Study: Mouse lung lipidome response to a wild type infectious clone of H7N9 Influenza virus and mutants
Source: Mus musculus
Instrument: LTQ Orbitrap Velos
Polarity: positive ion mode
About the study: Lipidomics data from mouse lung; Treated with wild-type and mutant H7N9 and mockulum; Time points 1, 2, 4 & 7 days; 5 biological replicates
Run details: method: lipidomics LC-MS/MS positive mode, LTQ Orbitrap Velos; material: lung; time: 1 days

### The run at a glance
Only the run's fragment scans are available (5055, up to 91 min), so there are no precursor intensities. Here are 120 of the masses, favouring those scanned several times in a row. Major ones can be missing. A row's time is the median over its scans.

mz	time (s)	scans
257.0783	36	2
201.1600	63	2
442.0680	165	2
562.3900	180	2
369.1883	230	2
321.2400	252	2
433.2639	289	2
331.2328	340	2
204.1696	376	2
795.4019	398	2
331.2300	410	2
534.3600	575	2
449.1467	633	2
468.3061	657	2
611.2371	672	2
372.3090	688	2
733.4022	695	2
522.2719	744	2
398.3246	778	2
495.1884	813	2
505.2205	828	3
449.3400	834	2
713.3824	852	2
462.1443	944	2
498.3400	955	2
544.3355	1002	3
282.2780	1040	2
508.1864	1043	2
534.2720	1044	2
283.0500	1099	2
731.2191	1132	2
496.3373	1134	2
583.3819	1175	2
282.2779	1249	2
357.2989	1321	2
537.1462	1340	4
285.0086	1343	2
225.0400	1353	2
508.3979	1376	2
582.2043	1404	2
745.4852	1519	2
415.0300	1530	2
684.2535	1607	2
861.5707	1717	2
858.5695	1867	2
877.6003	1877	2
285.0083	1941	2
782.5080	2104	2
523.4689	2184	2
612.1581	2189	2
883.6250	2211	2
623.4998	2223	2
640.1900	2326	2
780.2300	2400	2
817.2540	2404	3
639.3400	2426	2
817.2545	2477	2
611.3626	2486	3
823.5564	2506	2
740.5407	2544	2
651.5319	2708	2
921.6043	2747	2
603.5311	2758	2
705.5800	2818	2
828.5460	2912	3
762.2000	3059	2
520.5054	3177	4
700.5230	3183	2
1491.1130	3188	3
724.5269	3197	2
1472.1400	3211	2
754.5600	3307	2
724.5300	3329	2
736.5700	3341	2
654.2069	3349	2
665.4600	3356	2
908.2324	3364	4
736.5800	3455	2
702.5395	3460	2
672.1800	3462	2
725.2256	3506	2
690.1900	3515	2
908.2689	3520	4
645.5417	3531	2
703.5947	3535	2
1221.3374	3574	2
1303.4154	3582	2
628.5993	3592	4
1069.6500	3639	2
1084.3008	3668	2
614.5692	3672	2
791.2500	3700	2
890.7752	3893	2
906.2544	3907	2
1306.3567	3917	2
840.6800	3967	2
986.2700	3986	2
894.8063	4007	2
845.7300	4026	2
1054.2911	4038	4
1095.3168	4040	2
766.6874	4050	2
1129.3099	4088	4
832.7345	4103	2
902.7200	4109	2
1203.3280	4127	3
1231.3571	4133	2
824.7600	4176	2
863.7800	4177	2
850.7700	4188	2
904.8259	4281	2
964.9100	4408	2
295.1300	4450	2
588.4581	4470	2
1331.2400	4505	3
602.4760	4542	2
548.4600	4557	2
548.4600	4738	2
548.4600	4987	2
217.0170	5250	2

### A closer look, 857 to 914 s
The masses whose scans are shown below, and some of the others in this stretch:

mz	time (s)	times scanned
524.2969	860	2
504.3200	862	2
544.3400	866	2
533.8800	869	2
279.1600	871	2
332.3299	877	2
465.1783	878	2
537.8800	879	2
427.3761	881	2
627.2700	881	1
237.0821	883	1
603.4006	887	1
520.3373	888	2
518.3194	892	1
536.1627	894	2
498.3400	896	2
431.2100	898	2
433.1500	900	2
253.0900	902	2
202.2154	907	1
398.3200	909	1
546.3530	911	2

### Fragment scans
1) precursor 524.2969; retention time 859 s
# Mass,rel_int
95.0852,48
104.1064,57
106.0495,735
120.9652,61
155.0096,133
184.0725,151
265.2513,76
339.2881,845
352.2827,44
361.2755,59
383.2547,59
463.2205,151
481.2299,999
Composition C24H47NO9P+; not identified further. Class: Glycerophospholipids.
Fragment ions: 383.2547 C18H40O6P+; 352.2827 C21H38NO3+; 339.2881 C21H39O3+; 265.2513 C18H33O+; 184.0725 C5H15NO4P+; 155.0096 C3H8O5P+; 106.0495 C3H8NO3+; 104.1064 C5H14NO+; 95.0852 C7H11+

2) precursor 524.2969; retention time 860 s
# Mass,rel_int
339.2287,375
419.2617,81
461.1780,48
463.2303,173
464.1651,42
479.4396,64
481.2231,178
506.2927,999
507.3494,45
Composition C24H47NO9P+; not identified further. A better scan would help confirm this.

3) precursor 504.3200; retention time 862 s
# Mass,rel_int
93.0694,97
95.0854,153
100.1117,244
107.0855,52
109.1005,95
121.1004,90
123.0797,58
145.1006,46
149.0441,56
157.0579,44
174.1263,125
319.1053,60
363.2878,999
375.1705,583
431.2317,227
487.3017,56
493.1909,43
Best ion formula, uncertain: C29H47NO4P+. This ion alone may not settle the call.
Fragment ions: 431.2317 C25H36O4P+ loss of C4H11N; 375.1705 C21H28O4P+; 174.1263 C12H16N+; 145.1006 C11H13+; 123.0797 C8H11O+; 121.1004 C9H13+; 109.1005 C8H13+; 107.0855 C8H11+; 95.0854 C7H11+; 93.0694 C7H9+

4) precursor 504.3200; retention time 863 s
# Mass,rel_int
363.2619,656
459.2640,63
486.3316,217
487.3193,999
Best ion formula, uncertain: C29H47NO4P+. This ion alone may not settle the call.
Fragment ions: 487.3193 C29H46NO3P+•; 459.2640 C27H40O4P+ loss of C2H7N

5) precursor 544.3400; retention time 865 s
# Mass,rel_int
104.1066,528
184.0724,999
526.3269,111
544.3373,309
Likely the lipid LPC 20:4 (C28H50NO7P, [M+H]+).
Fragment ions: 544.3373 precursor; 526.3269 C28H49NO6P+ loss of H2O; 184.0724 C5H15NO4P+; 104.1066 C5H14NO+

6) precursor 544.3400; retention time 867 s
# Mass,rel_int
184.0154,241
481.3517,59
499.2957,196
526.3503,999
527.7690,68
Composition C28H51NO7P+; not identified further. A better scan would help confirm this. Some main peaks are unassigned, so the spectrum may be mixed.

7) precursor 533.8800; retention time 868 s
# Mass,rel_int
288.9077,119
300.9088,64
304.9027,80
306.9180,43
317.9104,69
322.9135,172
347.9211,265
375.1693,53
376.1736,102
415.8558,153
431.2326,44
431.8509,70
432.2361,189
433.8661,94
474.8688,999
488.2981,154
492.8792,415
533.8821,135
Likely inorganic or metal-containing ion.

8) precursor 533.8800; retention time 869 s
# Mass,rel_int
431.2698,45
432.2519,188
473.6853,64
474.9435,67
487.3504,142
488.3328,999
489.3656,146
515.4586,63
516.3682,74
Likely inorganic or metal-containing ion. A better scan would help confirm this.

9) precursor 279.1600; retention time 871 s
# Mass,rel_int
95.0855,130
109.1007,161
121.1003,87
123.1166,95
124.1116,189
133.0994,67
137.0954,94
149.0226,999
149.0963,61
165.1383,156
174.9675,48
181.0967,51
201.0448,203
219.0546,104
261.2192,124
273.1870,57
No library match. Formula: undetermined. Small ions: 165.1383 C10H17N2+, 149.0963 C10H13O+, 124.1116 C8H14N+, 123.1166 C9H15+, 121.1003 C9H13+, 109.1007 C8H13+, 95.0855 C7H11+.

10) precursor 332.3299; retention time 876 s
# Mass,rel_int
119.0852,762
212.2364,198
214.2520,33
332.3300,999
Tentatively dodecyl-[(4-ethylphenyl)methyl]-dimethylazanium, CCCCCCCCCCCC[N+](C)(C)Cc1ccc(CC)cc1 or a related isomer (C23H42N, [M]+). Class: Benzene and substituted derivatives.
Fragment ions: 332.3300 precursor; 214.2520 C14H32N+; 212.2364 C14H30N+; 119.0852 C9H11+
Candidates for C23H42N [M]+, with the chance of each: dodecyl-[(4-ethylphenyl)methyl]-dimethylazanium, CCCCCCCCCCCC[N+](C)(C)Cc1ccc(CC)cc1 0.42; not listed 0.58

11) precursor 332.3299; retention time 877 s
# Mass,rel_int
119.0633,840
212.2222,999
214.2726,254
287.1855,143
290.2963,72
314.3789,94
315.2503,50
Composition C23H42N+; not identified further. A better scan would help confirm this. Some main peaks are unassigned, so the spectrum may be mixed.

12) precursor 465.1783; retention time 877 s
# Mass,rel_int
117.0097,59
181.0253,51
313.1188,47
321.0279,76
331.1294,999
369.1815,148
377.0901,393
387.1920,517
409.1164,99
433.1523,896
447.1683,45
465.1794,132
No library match. Formula candidates: C20H35O8P2+ 0.54. The first would be C20H34O8P2 as [M+H]+. If C20H35O8P2+: assigned ions: 447.1683 C20H33O7P2+, 433.1523 C19H31O7P2+, 409.1164 C16H27O8P2+, 377.0901 C15H23O7P2+, 369.1815 C19H30O5P+, 321.0279 C11H15O7P2+, 313.1188 C15H22O5P+, 181.0253 C5H10O5P+. Neutral losses: CH4O to 433.1523.

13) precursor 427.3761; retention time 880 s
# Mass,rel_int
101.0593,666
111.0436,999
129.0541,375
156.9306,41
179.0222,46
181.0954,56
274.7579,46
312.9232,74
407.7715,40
Ion C26H51O4+, likely [M+H]+ of C26H50O4; structure open. Class: Fatty Acyls.
Fragment ions: 129.0541 C6H9O3+; 111.0436 C6H7O2+; 101.0593 C5H9O2+
Candidates for C26H50O4 [M+H]+, with the chance of each: bis(8-methylnonyl) hexanedioate, CC(C)CCCCCCCOC(=O)CCCCC(=O)OCCCCCCCC(C)C 0.21; didecyl hexanedioate, CCCCCCCCCCOC(=O)CCCCC(=O)OCCCCCCCCCC 0.08; bis(5-methyl-2-propan-2-ylhexyl) hexanedioate, CC(C)CCC(COC(=O)CCCCC(=O)OCC(CCC(C)C)C(C)C)C(C)C 0.03; not listed 0.68

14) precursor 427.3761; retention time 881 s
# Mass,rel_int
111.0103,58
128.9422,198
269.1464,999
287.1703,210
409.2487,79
Composition C26H51O4+; not identified further. A better scan would help confirm this. Some main peaks are unassigned, so the spectrum may be mixed.

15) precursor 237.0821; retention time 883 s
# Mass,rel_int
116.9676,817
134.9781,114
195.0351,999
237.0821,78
Likely inorganic or metal-containing ion.

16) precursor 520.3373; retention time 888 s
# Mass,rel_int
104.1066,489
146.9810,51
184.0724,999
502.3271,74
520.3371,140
Ion C26H51NO7P+, likely [M+H]+ of C26H50NO7P; structure open. Class: Glycerophospholipids.
Fragment ions: 520.3371 precursor; 502.3271 C26H49NO6P+ loss of H2O; 184.0724 C5H15NO4P+; 104.1066 C5H14NO+

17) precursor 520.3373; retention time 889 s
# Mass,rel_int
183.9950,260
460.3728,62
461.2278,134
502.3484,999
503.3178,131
Composition C26H51NO7P+; not identified further. A better scan would help confirm this. Some main peaks are unassigned, so the spectrum may be mixed.

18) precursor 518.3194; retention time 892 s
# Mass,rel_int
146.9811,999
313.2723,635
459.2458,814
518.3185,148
Ion C24H50NNaO7P+, likely [M+Na]+ of C24H50NO7P; structure open. Class: Glycerophospholipids.
Fragment ions: 518.3185 precursor; 459.2458 C21H41NaO7P+ loss of C3H9N; 313.2723 C19H37O3+; 146.9811 C2H5NaO4P+

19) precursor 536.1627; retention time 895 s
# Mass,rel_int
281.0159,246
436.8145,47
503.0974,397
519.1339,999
Likely siloxane background ion. A better scan would help confirm this.

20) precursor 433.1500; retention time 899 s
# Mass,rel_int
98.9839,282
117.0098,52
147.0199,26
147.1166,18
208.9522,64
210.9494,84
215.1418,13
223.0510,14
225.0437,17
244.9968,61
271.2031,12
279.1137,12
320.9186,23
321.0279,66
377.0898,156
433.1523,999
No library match. Formula: undetermined. Neutral losses: C4H8 to 377.0898. Small ions: 147.1166 C11H15+.

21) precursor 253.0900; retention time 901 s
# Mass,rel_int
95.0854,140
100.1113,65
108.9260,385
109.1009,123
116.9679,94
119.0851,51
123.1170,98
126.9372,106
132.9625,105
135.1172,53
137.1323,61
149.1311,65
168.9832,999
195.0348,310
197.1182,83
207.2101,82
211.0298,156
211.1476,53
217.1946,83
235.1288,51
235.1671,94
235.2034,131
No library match. Formula: undetermined. Small ions: 135.1172 C10H15+, 123.1170 C9H15+, 119.0851 C9H11+, 109.1009 C8H13+, 95.0854 C7H11+.

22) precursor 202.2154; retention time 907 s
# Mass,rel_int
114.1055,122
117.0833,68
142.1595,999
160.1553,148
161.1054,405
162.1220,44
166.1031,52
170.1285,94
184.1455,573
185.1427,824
Best ion formula, uncertain: C12H28NO+. Some main peaks are unassigned, so the spectrum may be mixed.

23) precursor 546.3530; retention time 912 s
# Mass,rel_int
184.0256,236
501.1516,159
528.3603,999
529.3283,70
Composition C28H53NO7P+; not identified further. A better scan would help confirm this. Some main peaks are unassigned, so the spectrum may be mixed.

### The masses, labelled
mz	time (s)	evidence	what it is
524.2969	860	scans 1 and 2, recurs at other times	C24H47NO9P+ (perhaps background, or a peak's tail)
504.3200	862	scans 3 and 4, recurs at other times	tentatively C29H47NO4P+ (perhaps background, or a peak's tail)
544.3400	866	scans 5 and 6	likely LPC 20:4, C28H50NO7P [M+H]+
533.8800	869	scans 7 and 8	probably an inorganic or metal-containing ion
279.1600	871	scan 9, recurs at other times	unassigned (perhaps background, or a peak's tail)
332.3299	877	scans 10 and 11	tentatively dodecyl-[(4-ethylphenyl)methyl]-dimethylazanium or an isomer, C23H42N [M]+, usually a lab contaminant
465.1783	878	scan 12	unassigned
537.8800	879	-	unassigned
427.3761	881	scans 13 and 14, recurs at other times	probably C26H50O4 [M+H]+ (perhaps background, or a peak's tail)
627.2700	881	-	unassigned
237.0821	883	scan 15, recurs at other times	probably an inorganic or metal-containing ion (perhaps background, or a peak's tail)
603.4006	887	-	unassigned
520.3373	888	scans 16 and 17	probably C26H50NO7P [M+H]+
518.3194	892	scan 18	probably C24H50NO7P [M+Na]+
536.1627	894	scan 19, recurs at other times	probably a siloxane background ion (perhaps background, or a peak's tail)
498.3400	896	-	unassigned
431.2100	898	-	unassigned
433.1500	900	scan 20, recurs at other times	unassigned (perhaps background, or a peak's tail)
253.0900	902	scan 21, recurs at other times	unassigned (perhaps background, or a peak's tail)
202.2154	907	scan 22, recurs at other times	tentatively C12H28NO+ (the spectrum may be mixed) (perhaps background, or a peak's tail)
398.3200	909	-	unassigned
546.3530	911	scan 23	probably C28H53NO7P+ (the spectrum may be mixed)